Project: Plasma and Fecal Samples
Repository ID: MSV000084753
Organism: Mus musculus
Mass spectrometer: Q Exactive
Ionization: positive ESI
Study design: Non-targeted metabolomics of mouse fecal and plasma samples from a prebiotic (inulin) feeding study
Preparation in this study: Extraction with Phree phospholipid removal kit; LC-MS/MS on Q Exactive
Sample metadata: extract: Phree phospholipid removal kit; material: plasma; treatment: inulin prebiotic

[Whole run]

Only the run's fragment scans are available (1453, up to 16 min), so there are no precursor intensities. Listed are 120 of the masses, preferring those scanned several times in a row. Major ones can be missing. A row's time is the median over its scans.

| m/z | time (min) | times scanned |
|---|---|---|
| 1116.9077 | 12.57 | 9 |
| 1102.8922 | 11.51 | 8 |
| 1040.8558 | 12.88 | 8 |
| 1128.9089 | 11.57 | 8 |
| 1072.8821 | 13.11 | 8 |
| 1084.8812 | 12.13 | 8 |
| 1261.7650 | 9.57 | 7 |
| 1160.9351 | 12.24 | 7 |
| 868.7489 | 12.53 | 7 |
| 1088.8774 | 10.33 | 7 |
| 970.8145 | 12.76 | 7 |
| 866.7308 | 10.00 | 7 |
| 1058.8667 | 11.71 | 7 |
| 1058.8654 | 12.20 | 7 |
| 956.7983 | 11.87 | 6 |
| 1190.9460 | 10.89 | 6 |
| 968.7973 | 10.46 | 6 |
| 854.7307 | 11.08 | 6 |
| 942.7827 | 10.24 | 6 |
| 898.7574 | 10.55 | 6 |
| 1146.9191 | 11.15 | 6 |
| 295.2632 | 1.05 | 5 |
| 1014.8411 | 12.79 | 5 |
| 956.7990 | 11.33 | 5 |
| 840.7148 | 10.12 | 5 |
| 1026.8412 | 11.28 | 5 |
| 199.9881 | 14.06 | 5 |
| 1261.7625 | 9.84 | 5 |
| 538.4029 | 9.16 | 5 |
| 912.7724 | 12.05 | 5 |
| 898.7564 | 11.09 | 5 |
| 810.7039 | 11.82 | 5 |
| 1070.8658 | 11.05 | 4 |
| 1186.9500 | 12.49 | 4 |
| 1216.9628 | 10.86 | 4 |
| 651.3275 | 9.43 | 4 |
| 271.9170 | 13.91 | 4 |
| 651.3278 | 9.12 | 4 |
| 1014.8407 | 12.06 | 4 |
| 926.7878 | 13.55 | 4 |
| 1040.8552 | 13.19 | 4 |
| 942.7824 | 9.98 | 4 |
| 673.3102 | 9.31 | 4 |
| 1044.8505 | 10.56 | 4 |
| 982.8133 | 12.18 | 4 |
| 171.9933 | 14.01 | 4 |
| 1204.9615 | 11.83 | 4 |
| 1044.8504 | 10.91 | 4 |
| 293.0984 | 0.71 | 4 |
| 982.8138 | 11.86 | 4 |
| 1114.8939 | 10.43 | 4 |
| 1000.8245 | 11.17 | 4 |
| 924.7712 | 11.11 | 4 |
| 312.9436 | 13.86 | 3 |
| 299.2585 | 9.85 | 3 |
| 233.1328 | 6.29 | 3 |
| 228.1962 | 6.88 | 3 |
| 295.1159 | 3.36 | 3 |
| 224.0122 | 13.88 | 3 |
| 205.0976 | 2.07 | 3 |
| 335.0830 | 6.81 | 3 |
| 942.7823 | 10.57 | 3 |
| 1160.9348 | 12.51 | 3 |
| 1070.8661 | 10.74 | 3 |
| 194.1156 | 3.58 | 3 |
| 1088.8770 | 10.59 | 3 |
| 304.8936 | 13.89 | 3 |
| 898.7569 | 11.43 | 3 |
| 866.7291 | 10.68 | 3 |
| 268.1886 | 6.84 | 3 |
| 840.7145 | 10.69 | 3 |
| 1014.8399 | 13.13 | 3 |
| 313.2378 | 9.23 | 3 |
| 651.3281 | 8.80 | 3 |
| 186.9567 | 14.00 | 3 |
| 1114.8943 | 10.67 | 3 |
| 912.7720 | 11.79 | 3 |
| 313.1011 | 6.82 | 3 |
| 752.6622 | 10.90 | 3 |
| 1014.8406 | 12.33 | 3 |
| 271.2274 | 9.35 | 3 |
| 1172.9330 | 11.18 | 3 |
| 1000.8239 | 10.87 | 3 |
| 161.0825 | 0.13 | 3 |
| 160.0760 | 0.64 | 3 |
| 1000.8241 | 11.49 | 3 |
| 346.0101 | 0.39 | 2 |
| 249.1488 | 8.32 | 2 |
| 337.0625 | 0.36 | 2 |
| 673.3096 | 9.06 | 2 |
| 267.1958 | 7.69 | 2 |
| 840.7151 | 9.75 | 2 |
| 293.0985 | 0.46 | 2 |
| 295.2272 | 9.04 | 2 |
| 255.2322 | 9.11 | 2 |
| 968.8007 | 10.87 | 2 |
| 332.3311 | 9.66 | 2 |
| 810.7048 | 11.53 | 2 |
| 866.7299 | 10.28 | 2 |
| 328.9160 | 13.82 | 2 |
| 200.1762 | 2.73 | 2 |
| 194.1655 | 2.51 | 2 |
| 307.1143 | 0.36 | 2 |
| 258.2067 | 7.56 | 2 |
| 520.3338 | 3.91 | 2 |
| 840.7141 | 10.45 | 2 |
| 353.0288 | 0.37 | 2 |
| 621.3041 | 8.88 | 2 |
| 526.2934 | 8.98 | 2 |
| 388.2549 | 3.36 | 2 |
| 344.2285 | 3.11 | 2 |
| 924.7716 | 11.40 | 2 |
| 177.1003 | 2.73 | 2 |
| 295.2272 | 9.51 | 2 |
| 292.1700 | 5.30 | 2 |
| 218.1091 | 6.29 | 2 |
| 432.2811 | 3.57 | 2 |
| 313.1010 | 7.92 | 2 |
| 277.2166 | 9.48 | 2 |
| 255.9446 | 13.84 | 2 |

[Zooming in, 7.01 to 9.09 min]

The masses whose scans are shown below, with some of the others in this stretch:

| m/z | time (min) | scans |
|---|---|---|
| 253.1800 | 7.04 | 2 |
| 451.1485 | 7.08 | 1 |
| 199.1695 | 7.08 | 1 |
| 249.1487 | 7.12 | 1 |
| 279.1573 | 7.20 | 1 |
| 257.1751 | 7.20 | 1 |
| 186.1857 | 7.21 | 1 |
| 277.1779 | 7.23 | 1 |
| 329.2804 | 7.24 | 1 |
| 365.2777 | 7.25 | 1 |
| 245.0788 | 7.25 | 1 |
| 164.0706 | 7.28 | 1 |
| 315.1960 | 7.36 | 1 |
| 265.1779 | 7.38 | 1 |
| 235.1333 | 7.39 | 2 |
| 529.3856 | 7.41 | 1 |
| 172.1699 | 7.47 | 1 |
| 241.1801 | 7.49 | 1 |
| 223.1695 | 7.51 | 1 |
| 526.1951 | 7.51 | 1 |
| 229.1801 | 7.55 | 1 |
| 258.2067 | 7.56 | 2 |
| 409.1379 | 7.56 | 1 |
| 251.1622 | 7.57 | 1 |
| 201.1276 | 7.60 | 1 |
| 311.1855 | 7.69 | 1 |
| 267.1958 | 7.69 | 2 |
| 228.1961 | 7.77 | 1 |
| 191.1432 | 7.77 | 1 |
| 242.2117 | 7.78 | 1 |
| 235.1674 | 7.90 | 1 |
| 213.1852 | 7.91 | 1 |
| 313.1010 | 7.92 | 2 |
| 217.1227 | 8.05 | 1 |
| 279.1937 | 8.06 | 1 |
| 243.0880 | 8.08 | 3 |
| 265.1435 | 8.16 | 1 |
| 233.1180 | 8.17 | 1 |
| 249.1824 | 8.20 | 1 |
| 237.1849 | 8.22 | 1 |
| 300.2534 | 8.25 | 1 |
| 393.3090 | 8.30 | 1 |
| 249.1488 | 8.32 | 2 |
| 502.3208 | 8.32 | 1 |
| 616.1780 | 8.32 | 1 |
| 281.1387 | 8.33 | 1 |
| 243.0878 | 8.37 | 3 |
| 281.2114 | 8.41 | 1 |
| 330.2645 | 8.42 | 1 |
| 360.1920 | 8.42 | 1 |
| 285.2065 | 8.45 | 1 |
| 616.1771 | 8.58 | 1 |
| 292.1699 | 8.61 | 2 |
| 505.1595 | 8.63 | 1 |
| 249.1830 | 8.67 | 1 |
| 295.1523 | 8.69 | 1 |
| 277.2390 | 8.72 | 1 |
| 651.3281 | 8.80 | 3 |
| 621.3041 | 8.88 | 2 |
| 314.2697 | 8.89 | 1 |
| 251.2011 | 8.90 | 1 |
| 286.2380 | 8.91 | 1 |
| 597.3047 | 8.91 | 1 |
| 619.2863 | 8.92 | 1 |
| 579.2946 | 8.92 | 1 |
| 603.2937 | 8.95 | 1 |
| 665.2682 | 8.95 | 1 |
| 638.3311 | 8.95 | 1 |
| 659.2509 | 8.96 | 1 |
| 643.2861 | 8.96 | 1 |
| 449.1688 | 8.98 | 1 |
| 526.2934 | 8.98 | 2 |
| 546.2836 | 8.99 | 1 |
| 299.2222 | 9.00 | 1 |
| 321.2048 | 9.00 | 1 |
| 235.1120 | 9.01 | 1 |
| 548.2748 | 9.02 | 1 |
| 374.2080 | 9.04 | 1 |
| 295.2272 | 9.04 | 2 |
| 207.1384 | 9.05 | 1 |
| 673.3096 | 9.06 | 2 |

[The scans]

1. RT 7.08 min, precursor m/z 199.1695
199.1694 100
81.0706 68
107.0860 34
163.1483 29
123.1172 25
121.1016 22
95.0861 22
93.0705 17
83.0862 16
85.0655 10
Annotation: Composition C12H23O2+; not identified further.
Peaks: m/z 81.0706 C6H9+; m/z 83.0862 C6H11+; m/z 85.0655 C5H9O+; m/z 93.0705 C7H9+; m/z 95.0861 C7H11+; m/z 107.0860 C8H11+; m/z 121.1016 C9H13+; m/z 123.1172 C9H15+ (loss of C3H8O2); m/z 163.1483 C12H19+ (loss of 2 H2O); m/z 199.1694 C12H23O2+ precursor

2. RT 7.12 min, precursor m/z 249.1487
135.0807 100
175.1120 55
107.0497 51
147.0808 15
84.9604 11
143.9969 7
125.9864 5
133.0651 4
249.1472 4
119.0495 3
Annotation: Composition C15H21O3+; not identified further.
Peaks: m/z 107.0497 C7H7O+; m/z 133.0651 C9H9O+; m/z 135.0807 C9H11O+; m/z 147.0808 C10H11O+; m/z 175.1120 C12H15O+ (loss of C3H6O2); m/z 249.1472 C15H21O3+ precursor

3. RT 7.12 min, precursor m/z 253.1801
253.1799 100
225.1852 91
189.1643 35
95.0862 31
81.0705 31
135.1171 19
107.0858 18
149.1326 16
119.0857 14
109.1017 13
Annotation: Composition C15H25O3+; not identified further.
Peaks: m/z 81.0705 C6H9+; m/z 95.0862 C7H11+; m/z 107.0858 C8H11+; m/z 109.1017 C8H13+; m/z 119.0857 C9H11+; m/z 135.1171 C10H15+; m/z 149.1326 C11H17+; m/z 189.1643 C14H21+ (loss of CH2O2 + H2O); m/z 225.1852 C14H25O2+ (loss of CO); m/z 253.1799 C15H25O3+ precursor

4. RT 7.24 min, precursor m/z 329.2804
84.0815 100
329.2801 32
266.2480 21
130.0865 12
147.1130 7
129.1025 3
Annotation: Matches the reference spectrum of Lauroyl Lysine. Formula C18H36N2O3, ion [M+H]+, structure CCCCCCCCCCCC(=O)NCCCCC(N)C(=O)O. Branching and double-bond position are not determined by this spectrum.
Peaks: m/z 84.0815 C5H10N+; m/z 129.1025 C6H13N2O+; m/z 130.0865 C6H12NO2+; m/z 147.1130 C6H15N2O2+; m/z 266.2480 C17H32NO+ (loss of CH5NO2); m/z 329.2801 C18H37N2O3+ precursor

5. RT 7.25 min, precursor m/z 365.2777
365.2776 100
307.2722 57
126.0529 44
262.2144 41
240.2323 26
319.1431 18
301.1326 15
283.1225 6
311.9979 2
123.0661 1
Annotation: Lauramidopropyl betaine, CCCCCCCCCCCC(=O)NCCC[N+](C)(C)CC(=O)[O-] or a close isomer (C19H38N2O3, [M+Na]+). Class: Carboxylic acids and derivatives.
Peaks: m/z 126.0529 C4H9NNaO2+; m/z 240.2323 C15H30NO+; m/z 262.2144 C15H29NNaO+; m/z 307.2722 C17H36N2NaO+ (loss of C2H2O2); m/z 365.2776 C19H38N2NaO3+ precursor

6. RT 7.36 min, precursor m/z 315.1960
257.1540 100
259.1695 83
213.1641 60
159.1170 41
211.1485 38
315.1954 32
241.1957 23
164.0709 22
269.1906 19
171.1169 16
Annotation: Composition C20H27O3+; not identified further.
Peaks: m/z 159.1170 C12H15+; m/z 171.1169 C13H15+; m/z 211.1485 C16H19+; m/z 213.1641 C16H21+; m/z 241.1957 C18H25+ (loss of C2H2O3); m/z 257.1540 C17H21O2+ (loss of C3H6O); m/z 259.1695 C17H23O2+ (loss of C3H4O); m/z 269.1906 C19H25O+ (loss of CH2O2); m/z 315.1954 C20H27O3+ precursor

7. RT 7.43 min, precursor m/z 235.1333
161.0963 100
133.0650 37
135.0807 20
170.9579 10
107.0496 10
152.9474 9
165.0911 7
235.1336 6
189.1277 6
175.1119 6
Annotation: Composition C14H19O3+; not identified further.
Peaks: m/z 107.0496 C7H7O+; m/z 133.0650 C9H9O+; m/z 135.0807 C9H11O+; m/z 161.0963 C11H13O+ (loss of C3H6O2); m/z 165.0911 C10H13O2+ (loss of C4H6O); m/z 175.1119 C12H15O+ (loss of C2H4O2); m/z 189.1277 C13H17O+ (loss of CH2O2); m/z 235.1336 C14H19O3+ precursor

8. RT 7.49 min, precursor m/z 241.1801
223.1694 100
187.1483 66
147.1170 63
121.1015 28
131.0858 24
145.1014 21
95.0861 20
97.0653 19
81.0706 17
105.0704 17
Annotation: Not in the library, but it fragments like FA 18:2;O offset by -56.0626 = -C4H8. Formula C14H24O3, [M+H]+. Reads as C4H8 fewer (shorter chain). The link is tentative.
Peaks: m/z 81.0706 C6H9+; m/z 95.0861 C7H11+; m/z 97.0653 C6H9O+; m/z 105.0704 C8H9+; m/z 121.1015 C9H13+; m/z 131.0858 C10H11+; m/z 145.1014 C11H13+; m/z 147.1170 C11H15+; m/z 187.1483 C14H19+ (loss of 3 H2O); m/z 223.1694 C14H23O2+ (loss of H2O)

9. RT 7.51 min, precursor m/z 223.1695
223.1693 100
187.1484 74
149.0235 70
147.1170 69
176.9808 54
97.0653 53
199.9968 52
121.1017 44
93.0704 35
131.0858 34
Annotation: Elutes with scan 8, and together they fit one molecule, C14H24O3, as [M+H]+ there and [M+H-H2O]+ here. So this ion is probably C14H23O2+.
Peaks: m/z 93.0704 C7H9+; m/z 97.0653 C6H9O+; m/z 121.1017 C9H13+; m/z 147.1170 C11H15+ (loss of C3H8O2); m/z 187.1484 C14H19+ (loss of 2 H2O); m/z 223.1693 C14H23O2+ precursor

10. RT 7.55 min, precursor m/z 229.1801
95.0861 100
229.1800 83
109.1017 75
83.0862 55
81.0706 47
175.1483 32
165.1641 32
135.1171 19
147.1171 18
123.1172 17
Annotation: Level 3: related to the [M+H-H2O]+ ion of Brassylic acid, O=C(O)CCCCCCCCCCCC(=O)O, with +H2 (+2.0157 Da). That gives C13H25O3+. Suggests two more hydrogens (a reduced form). The link is tentative.
Peaks: m/z 81.0706 C6H9+; m/z 83.0862 C6H11+; m/z 95.0861 C7H11+; m/z 109.1017 C8H13+; m/z 123.1172 C9H15+; m/z 135.1171 C10H15+; m/z 147.1171 C11H15+; m/z 165.1641 C12H21+ (loss of CH2O2 + H2O); m/z 175.1483 C13H19+ (loss of 3 H2O); m/z 229.1800 C13H25O3+ precursor

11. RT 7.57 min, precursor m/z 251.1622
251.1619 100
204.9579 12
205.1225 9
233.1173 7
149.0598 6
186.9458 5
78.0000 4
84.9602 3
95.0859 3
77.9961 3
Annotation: Composition C13H24NaO3+; not identified further. Another ion of the same compound would help confirm this.

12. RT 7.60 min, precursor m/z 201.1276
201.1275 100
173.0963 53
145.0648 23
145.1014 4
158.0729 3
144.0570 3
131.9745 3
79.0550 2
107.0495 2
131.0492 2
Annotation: Composition C14H17O+; not identified further.
Chance of each structure for C14H18O2 [M+H-H2O]+: 3-(4-ethoxyphenyl)cyclohex-2-en-1-ol, CCOc1ccc(C2=CC(O)CCC2)cc1: 9%; cyclopenten-1-yl-(4-ethoxyphenyl)methanol, CCOc1ccc(C(O)C2=CCCC2)cc1: 5%; 6-(4-ethoxyphenyl)bicyclo[3.1.0]hexan-6-ol, CCOc1ccc(C2(O)C3CCCC32)cc1: 3%; 1-(4-ethoxyphenyl)cyclohex-2-en-1-ol, CCOc1ccc(C2(O)C=CCCC2)cc1: 3%; something else: 80%
Peaks: m/z 79.0550 C6H7+; m/z 107.0495 C7H7O+ (loss of C7H10); m/z 145.0648 C10H9O+ (loss of C4H8); m/z 145.1014 C11H13+ (loss of C3H4O); m/z 173.0963 C12H13O+ (loss of C2H4); m/z 201.1275 C14H17O+ precursor

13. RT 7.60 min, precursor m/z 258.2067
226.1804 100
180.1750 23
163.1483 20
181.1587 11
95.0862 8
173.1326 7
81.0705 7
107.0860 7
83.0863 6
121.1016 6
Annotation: Composition C14H28NO3+; not identified further. Class: Fatty Acyls.
Peaks: m/z 81.0705 C6H9+; m/z 83.0863 C6H11+; m/z 95.0862 C7H11+; m/z 107.0860 C8H11+; m/z 121.1016 C9H13+; m/z 163.1483 C12H19+; m/z 173.1326 C13H17+; m/z 180.1750 C12H22N+ (loss of C2H6O3); m/z 181.1587 C12H21O+ (loss of C2H7NO2); m/z 226.1804 C13H24NO2+ (loss of CH4O)

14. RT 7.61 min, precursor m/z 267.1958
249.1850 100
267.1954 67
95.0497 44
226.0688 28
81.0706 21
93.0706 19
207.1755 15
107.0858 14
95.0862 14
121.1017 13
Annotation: Composition C16H27O3+; not identified further.
Peaks: m/z 81.0706 C6H9+; m/z 93.0706 C7H9+; m/z 95.0497 C6H7O+; m/z 95.0862 C7H11+; m/z 107.0858 C8H11+; m/z 121.1017 C9H13+; m/z 207.1755 C14H23O+ (loss of C2H4O2); m/z 249.1850 C16H25O2+ (loss of H2O); m/z 267.1954 C16H27O3+ precursor

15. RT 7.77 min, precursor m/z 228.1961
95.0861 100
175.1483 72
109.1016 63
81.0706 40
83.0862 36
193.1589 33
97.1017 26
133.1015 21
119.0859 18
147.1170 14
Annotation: Composition C13H26NO2+; not identified further.
Peaks: m/z 81.0706 C6H9+; m/z 83.0862 C6H11+; m/z 95.0861 C7H11+; m/z 97.1017 C7H13+; m/z 109.1016 C8H13+; m/z 119.0859 C9H11+; m/z 133.1015 C10H13+; m/z 147.1170 C11H15+; m/z 175.1483 C13H19+ (loss of 2 H2O + NH3); m/z 193.1589 C13H21O+ (loss of H2O + NH3)

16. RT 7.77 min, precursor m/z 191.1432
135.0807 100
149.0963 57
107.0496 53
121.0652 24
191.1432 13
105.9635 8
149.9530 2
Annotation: Composition C13H19O+; not identified further.
Peaks: m/z 107.0496 C7H7O+ (loss of C6H12); m/z 121.0652 C8H9O+ (loss of C5H10); m/z 135.0807 C9H11O+ (loss of C4H8); m/z 149.0963 C10H13O+ (loss of C3H6); m/z 191.1432 C13H19O+ precursor

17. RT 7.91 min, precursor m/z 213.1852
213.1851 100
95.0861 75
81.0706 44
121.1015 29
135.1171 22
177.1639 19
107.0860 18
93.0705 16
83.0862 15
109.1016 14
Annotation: Composition C13H25O2+; not identified further.
Peaks: m/z 81.0706 C6H9+; m/z 83.0862 C6H11+; m/z 93.0705 C7H9+; m/z 95.0861 C7H11+; m/z 107.0860 C8H11+; m/z 109.1016 C8H13+; m/z 135.1171 C10H15+; m/z 177.1639 C13H21+ (loss of 2 H2O); m/z 213.1851 C13H25O2+ precursor

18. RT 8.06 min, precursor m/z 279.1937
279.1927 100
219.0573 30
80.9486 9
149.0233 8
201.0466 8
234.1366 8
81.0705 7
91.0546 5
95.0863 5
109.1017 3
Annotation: Precursor loses C2H7N to 234.1366. Low-mass fragments fit 109.1017 C8H13+, 95.0863 C7H11+, 81.0705 C6H9+.

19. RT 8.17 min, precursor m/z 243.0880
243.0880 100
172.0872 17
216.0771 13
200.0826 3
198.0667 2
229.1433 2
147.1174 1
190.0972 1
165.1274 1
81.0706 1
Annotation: [M+H]+, C12H10N4O2, c1(C)cc2nc3nc(O)nc(O)c3nc2cc1C, lumichrome [level 2]. Class: Organoheterocyclic compounds / Pteridines and derivatives.
Peaks: m/z 172.0872 C10H10N3+ (loss of C2HNO2); m/z 198.0667 C11H8N3O+ (loss of CH3NO); m/z 200.0826 C11H10N3O+ (loss of HNCO); m/z 216.0771 C11H10N3O2+ (loss of HCN); m/z 243.0880 C12H11N4O2+ precursor

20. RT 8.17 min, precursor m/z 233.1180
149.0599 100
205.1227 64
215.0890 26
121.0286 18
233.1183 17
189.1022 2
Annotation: Composition C14H17O3+; not identified further. Class: Organooxygen compounds.
Peaks: m/z 121.0286 C7H5O2+; m/z 149.0599 C9H9O2+ (loss of C5H8O); m/z 205.1227 C13H17O2+ (loss of CO); m/z 233.1183 C14H17O3+ precursor

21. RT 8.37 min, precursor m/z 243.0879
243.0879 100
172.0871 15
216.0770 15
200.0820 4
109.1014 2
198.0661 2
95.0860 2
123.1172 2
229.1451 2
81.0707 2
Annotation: Level 3: C12H10N4O2 | [M+H]+ | lumichrome or isomer | c1c(C)c(C)cc2nc3nc(O)nc(O)c3nc12.
Peaks: m/z 172.0871 C10H10N3+ (loss of C2HNO2); m/z 198.0661 C11H8N3O+ (loss of CH3NO); m/z 200.0820 C11H10N3O+ (loss of HNCO); m/z 216.0770 C11H10N3O2+ (loss of HCN); m/z 243.0879 C12H11N4O2+ precursor

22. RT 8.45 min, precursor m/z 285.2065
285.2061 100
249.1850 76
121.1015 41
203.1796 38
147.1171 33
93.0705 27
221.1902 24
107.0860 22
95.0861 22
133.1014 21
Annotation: Composition C16H29O4+; not identified further.
Peaks: m/z 93.0705 C7H9+; m/z 95.0861 C7H11+; m/z 107.0860 C8H11+; m/z 121.1015 C9H13+; m/z 133.1014 C10H13+; m/z 147.1171 C11H15+; m/z 203.1796 C15H23+; m/z 221.1902 C15H25O+ (loss of CH2O2 + H2O); m/z 249.1850 C16H25O2+ (loss of 2 H2O); m/z 285.2061 C16H29O4+ precursor

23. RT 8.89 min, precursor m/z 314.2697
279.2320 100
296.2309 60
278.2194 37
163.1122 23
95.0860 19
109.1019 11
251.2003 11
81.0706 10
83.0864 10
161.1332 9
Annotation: Composition C18H36NO3+; not identified further. Class: Fatty Acyls.
Peaks: m/z 81.0706 C6H9+; m/z 83.0864 C6H11+; m/z 95.0860 C7H11+; m/z 109.1019 C8H13+; m/z 161.1332 C12H17+; m/z 163.1122 C11H15O+; m/z 251.2003 C16H27O2+; m/z 279.2320 C18H31O2+ (loss of H2O + NH3)

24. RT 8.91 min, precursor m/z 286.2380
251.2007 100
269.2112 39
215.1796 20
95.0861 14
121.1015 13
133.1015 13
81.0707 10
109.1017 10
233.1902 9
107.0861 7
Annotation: Composition C16H32NO3+; not identified further.
Peaks: m/z 81.0707 C6H9+; m/z 95.0861 C7H11+; m/z 107.0861 C8H11+; m/z 109.1017 C8H13+; m/z 121.1015 C9H13+; m/z 133.1015 C10H13+; m/z 215.1796 C16H23+; m/z 233.1902 C16H25O+ (loss of 2 H2O + NH3); m/z 251.2007 C16H27O2+ (loss of H2O + NH3); m/z 269.2112 C16H29O3+ (loss of NH3)

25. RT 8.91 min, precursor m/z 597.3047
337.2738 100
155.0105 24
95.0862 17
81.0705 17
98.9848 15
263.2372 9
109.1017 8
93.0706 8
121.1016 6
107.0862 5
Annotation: A weak lead: LPI 18:2, C27H49O12P, [M+H]+.
Peaks: m/z 81.0705 C6H9+; m/z 93.0706 C7H9+; m/z 95.0862 C7H11+; m/z 98.9848 H4O4P+; m/z 107.0862 C8H11+; m/z 109.1017 C8H13+; m/z 121.1016 C9H13+; m/z 155.0105 C3H8O5P+; m/z 263.2372 C18H31O+; m/z 337.2738 C21H37O3+

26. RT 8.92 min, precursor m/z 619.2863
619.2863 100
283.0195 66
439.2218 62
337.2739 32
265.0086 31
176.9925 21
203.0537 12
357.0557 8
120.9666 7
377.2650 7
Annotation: Elutes with scan 25, and the two masses fit one molecule, C27H49O12P, as [M+H]+ there and [M+Na]+ here. A weak lead: LPI 18:2, C27H49O12P, [M+Na]+.
Peaks: m/z 176.9925 C3H7NaO5P+; m/z 203.0537 C6H12NaO6+; m/z 265.0086 C6H11NaO8P+; m/z 283.0195 C6H13NaO9P+; m/z 337.2739 C21H37O3+; m/z 357.0557 C9H19NaO11P+; m/z 439.2218 C21H37NaO6P+; m/z 619.2863 C27H49NaO12P+ precursor

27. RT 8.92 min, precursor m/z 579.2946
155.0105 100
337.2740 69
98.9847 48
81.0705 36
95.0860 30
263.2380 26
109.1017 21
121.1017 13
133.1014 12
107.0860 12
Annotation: Comes out with scan 25, and the two masses fit one molecule, C27H49O12P, as [M+H]+ there and [M+H-H2O]+ here. That would make the ion C27H48O11P+.
Peaks: m/z 81.0705 C6H9+; m/z 95.0860 C7H11+; m/z 98.9847 H4O4P+; m/z 107.0860 C8H11+; m/z 109.1017 C8H13+; m/z 121.1017 C9H13+; m/z 133.1014 C10H13+; m/z 155.0105 C3H8O5P+; m/z 263.2380 C18H31O+; m/z 337.2740 C21H37O3+

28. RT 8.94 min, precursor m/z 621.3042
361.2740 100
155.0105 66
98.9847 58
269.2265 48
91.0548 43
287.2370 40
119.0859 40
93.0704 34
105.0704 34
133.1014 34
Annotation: A weak lead: LPI 20:4, C29H49O12P, [M+H]+.
Peaks: m/z 91.0548 C7H7+; m/z 93.0704 C7H9+; m/z 98.9847 H4O4P+; m/z 105.0704 C8H9+; m/z 119.0859 C9H11+; m/z 133.1014 C10H13+; m/z 155.0105 C3H8O5P+; m/z 269.2265 C20H29+; m/z 287.2370 C20H31O+; m/z 361.2740 C23H37O3+

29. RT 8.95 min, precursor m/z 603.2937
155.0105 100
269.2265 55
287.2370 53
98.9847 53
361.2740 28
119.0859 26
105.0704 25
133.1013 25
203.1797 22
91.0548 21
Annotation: Comes out with scan 28, and the two masses fit one molecule, C29H49O12P, as [M+H]+ there and [M+H-H2O]+ here. The ion is then C29H48O11P+.
Peaks: m/z 91.0548 C7H7+; m/z 98.9847 H4O4P+; m/z 105.0704 C8H9+; m/z 119.0859 C9H11+; m/z 133.1013 C10H13+; m/z 155.0105 C3H8O5P+; m/z 203.1797 C15H23+; m/z 269.2265 C20H29+; m/z 287.2370 C20H31O+; m/z 361.2740 C23H37O3+

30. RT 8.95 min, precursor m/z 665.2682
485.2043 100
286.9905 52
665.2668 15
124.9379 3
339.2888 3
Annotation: Appears at about the same time as scan 28, and together they fit one molecule, C29H49O12P, as [M+H]+ there and [M+2Na-H]+ here. From this scan alone: Precursor loses C6H12O6 to 485.2043. Ranked ion formulas (unconfirmed): C33H42N2NaO11+ 0.18.

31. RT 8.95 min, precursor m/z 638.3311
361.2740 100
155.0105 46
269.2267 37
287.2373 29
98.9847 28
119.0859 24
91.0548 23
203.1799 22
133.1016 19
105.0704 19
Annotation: Comes out with scan 28, and together they fit one molecule, C29H49O12P, as [M+H]+ there and [M+NH4]+ here. A weak lead: LPI 20:4, C29H49O12P, [M+NH4]+.
Peaks: m/z 91.0548 C7H7+; m/z 98.9847 H4O4P+; m/z 105.0704 C8H9+; m/z 119.0859 C9H11+; m/z 133.1016 C10H13+; m/z 155.0105 C3H8O5P+; m/z 203.1799 C15H23+; m/z 269.2267 C20H29+; m/z 287.2373 C20H31O+; m/z 361.2740 C23H37O3+

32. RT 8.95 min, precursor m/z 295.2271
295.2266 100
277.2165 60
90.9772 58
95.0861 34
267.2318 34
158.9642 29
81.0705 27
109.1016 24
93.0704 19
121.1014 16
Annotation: Likely formula C18H30O3 ([M+H]+, ion C18H31O3+).
Peaks: m/z 81.0705 C6H9+; m/z 93.0704 C7H9+; m/z 95.0861 C7H11+; m/z 109.1016 C8H13+; m/z 121.1014 C9H13+; m/z 267.2318 C17H31O2+ (loss of CO); m/z 277.2165 C18H29O2+ (loss of H2O); m/z 295.2266 C18H31O3+ precursor

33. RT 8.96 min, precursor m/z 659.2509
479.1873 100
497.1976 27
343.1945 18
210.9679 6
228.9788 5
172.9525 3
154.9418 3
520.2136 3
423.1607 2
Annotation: Precursor loses C6H10O5 to 497.1976, C6H12O6 to 479.1873.

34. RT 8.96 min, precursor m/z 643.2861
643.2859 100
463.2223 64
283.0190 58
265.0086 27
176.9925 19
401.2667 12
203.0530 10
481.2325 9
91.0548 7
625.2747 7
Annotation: A weak lead: LPI 20:4, C29H49O12P, [M+Na]+.
Peaks: m/z 91.0548 C7H7+; m/z 176.9925 C3H7NaO5P+; m/z 203.0530 C6H12NaO6+; m/z 265.0086 C6H11NaO8P+; m/z 283.0190 C6H13NaO9P+; m/z 463.2223 C23H37NaO6P+; m/z 481.2325 C23H39NaO7P+; m/z 625.2747 C29H47NaO11P+ (loss of H2O); m/z 643.2859 C29H49NaO12P+ precursor

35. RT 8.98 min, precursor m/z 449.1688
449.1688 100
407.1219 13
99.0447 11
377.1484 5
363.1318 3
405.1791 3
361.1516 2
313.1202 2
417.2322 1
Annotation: Precursor loses C3H6 to 407.1219, CO2 to 405.1791. Low-mass fragments fit 99.0447 C5H7O2+. Ranked ion formulas (unconfirmed): C23H26N2NaO6+ 0.29.

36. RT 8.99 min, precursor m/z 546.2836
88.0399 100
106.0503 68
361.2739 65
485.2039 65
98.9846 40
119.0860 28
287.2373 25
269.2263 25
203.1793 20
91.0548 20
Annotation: A weak lead: LPS 20:4, C26H44NO9P, [M+H]+.
Peaks: m/z 88.0399 C3H6NO2+; m/z 91.0548 C7H7+; m/z 98.9846 H4O4P+; m/z 106.0503 C3H8NO3+; m/z 119.0860 C9H11+; m/z 203.1793 C15H23+; m/z 269.2263 C20H29+; m/z 287.2373 C20H31O+; m/z 361.2739 C23H37O3+

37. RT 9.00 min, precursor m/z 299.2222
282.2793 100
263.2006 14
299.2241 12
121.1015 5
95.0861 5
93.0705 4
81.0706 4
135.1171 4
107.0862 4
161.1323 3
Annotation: Composition C17H31O4+; not identified further. Another ion of the same compound would help confirm this. Much of the strong signal is not assigned to this ion.

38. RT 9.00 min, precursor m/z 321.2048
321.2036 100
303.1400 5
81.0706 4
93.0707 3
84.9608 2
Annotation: Best ion formula, uncertain: C17H30NaO4+. Possibly formed in the source.

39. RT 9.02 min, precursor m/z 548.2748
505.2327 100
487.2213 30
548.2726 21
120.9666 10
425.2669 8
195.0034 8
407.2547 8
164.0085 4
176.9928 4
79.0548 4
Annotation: Probably LPE 22:6, C27H44NO7P, as [M+Na]+.
Peaks: m/z 164.0085 C2H8NNaO4P+; m/z 195.0034 C3H9NaO6P+; m/z 505.2327 C25H39NaO7P+ (loss of C2H5N); m/z 548.2726 C27H44NNaO7P+ precursor

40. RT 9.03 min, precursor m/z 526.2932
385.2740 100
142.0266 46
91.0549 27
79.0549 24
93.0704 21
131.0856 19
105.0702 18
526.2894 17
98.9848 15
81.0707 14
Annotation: Appears at about the same time as scan 39, and together they fit one molecule, C27H44NO7P, as [M+Na]+ there and [M+H]+ here. Level 3: LPE 22:6 | C27H44NO7P | [M+H]+.
Peaks: m/z 79.0549 C6H7+; m/z 81.0707 C6H9+; m/z 91.0549 C7H7+; m/z 93.0704 C7H9+; m/z 98.9848 H4O4P+; m/z 105.0702 C8H9+; m/z 131.0856 C10H11+; m/z 142.0266 C2H9NO4P+; m/z 385.2740 C25H37O3+; m/z 526.2894 C27H45NO7P+ precursor

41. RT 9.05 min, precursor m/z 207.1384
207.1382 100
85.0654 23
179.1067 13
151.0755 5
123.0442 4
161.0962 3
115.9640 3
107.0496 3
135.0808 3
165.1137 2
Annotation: Likely formula C13H18O2 ([M+H]+, ion C13H19O2+).
Chance of each structure for C13H18O2 [M+H]+: 1-(4-ethoxyphenyl)pentan-1-one, CCCCC(=O)c1ccc(OCC)cc1: 18%; something else: 82%
Peaks: m/z 85.0654 C5H9O+; m/z 107.0496 C7H7O+; m/z 123.0442 C7H7O2+ (loss of C6H12); m/z 135.0808 C9H11O+ (loss of C4H8O); m/z 151.0755 C9H11O2+ (loss of C4H8); m/z 161.0962 C11H13O+ (loss of C2H6O); m/z 179.1067 C11H15O2+ (loss of C2H4); m/z 207.1382 C13H19O2+ precursor

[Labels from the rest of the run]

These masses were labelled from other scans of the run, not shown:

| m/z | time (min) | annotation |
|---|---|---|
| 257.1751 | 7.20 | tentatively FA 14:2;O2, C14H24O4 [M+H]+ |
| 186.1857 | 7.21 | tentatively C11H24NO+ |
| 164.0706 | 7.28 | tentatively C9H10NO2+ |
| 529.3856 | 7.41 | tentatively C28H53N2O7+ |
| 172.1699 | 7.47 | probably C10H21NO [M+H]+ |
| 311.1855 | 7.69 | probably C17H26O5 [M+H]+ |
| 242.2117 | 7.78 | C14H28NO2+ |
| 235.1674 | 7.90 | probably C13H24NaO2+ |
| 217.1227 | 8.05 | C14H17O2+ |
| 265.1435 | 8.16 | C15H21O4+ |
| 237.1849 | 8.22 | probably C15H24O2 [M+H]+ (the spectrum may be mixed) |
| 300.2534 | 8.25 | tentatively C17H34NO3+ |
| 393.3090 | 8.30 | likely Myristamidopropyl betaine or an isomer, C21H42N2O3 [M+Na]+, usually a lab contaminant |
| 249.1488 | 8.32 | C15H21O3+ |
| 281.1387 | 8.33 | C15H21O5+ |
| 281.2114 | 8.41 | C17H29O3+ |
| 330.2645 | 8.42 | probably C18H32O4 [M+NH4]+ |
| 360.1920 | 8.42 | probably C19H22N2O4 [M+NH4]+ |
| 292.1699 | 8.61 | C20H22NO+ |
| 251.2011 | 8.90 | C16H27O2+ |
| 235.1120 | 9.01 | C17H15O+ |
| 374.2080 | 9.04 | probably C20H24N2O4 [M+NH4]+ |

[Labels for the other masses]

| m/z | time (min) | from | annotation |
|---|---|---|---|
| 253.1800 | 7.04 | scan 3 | C15H25O3+ |
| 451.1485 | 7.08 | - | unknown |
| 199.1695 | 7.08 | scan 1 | C12H23O2+ |
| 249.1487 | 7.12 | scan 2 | C15H21O3+ |
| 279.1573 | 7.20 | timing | probably [M+Na]+ of the molecule that gives 257.1751 (tentatively FA 14:2;O2) |
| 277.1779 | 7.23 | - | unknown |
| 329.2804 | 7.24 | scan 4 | putatively Lauroyl Lysine or an isomer, C18H36N2O3 [M+H]+ |
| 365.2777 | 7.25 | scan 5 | Lauramidopropyl betaine or an isomer, C19H38N2O3 [M+Na]+, usually a lab contaminant |
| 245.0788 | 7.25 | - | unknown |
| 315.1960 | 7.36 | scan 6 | C20H27O3+ |
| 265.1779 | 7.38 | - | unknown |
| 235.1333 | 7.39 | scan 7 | C14H19O3+ |
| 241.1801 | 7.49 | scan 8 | probably C14H24O3 [M+H]+ |
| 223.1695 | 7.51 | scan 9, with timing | probably [M+H-H2O]+ of the molecule that gives 241.1801 (C14H24O3) |
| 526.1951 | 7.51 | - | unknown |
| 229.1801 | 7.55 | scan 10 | C13H25O3+ |
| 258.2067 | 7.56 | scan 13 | C14H28NO3+ |
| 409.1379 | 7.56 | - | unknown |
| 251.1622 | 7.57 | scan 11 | probably C13H24NaO3+ |
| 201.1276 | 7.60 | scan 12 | C14H17O+ |
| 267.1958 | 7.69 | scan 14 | C16H27O3+ |
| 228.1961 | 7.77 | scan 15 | C13H26NO2+ |
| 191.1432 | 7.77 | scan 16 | C13H19O+ |
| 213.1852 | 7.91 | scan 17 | C13H25O2+ |
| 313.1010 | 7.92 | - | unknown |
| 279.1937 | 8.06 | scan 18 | unknown |
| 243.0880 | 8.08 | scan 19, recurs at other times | putatively lumichrome, C12H10N4O2 [M+H]+ (perhaps background, or a peak's tail) |
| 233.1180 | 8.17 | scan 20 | C14H17O3+ |
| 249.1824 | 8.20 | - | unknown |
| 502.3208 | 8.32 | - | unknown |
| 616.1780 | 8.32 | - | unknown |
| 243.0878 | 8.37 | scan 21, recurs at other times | tentatively lumichrome or an isomer, C12H10N4O2 [M+H]+ (perhaps background, or a peak's tail) |
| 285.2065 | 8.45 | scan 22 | C16H29O4+ |
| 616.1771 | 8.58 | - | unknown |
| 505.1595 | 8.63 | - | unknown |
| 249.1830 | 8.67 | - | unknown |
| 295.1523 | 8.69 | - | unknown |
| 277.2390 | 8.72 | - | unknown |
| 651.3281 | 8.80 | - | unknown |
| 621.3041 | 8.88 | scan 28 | tentatively LPI 20:4, C29H49O12P [M+H]+ |
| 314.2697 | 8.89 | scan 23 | C18H36NO3+ |
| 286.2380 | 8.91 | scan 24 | C16H32NO3+ |
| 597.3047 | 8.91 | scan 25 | tentatively LPI 18:2, C27H49O12P [M+H]+ |
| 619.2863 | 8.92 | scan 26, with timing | probably [M+Na]+ of the molecule that gives 597.3047 (tentatively LPI 18:2) |
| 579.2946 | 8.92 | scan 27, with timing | probably [M+H-H2O]+ of the molecule that gives 597.3047 (tentatively LPI 18:2) |
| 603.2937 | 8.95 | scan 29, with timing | probably [M+H-H2O]+ of the molecule that gives 621.3041 (tentatively LPI 20:4) |
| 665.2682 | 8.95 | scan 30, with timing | probably [M+2Na-H]+ of the molecule that gives 621.3041 (tentatively LPI 20:4) |
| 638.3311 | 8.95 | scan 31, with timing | probably [M+NH4]+ of the molecule that gives 621.3041 (tentatively LPI 20:4) |
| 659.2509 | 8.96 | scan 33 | unknown |
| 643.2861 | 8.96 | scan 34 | tentatively LPI 20:4, C29H49O12P [M+Na]+ |
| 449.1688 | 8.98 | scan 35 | unknown |
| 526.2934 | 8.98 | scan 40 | LPE 22:6, C27H44NO7P [M+H]+ |
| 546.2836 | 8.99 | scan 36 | tentatively LPS 20:4, C26H44NO9P [M+H]+ |
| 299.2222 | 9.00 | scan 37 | probably C17H31O4+ (the spectrum may be mixed) |
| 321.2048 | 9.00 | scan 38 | tentatively C17H30NaO4+ |
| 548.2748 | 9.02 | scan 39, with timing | probably [M+Na]+ of the molecule that gives 526.2934 (LPE 22:6) |
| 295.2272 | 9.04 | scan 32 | probably C18H30O3 [M+H]+ |
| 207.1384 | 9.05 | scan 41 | probably C13H18O2 [M+H]+ |
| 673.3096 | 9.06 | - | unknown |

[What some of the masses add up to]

- At 7.20 min, 2 masses probably come from one molecule, tentatively FA 14:2;O2 (C14H24O4): 257.1751 [M+H]+ and 279.1573 [M+Na]+.
- At 7.49 min, 2 masses probably come from one molecule, C14H24O3: 241.1801 [M+H]+ and 223.1695 [M+H-H2O]+.
- At 8.88 min, 4 masses probably come from one molecule, tentatively LPI 20:4 (C29H49O12P): 621.3041 [M+H]+, 638.3311 [M+NH4]+, 603.2937 [M+H-H2O]+ and 665.2682 [M+2Na-H]+.
- At 8.91 min, 3 masses probably come from one molecule, tentatively LPI 18:2 (C27H49O12P): 597.3047 [M+H]+, 619.2863 [M+Na]+ and 579.2946 [M+H-H2O]+.
- At 8.98 min, 2 masses probably come from one molecule, LPE 22:6 (C27H44NO7P): 526.2934 [M+H]+ and 548.2748 [M+Na]+.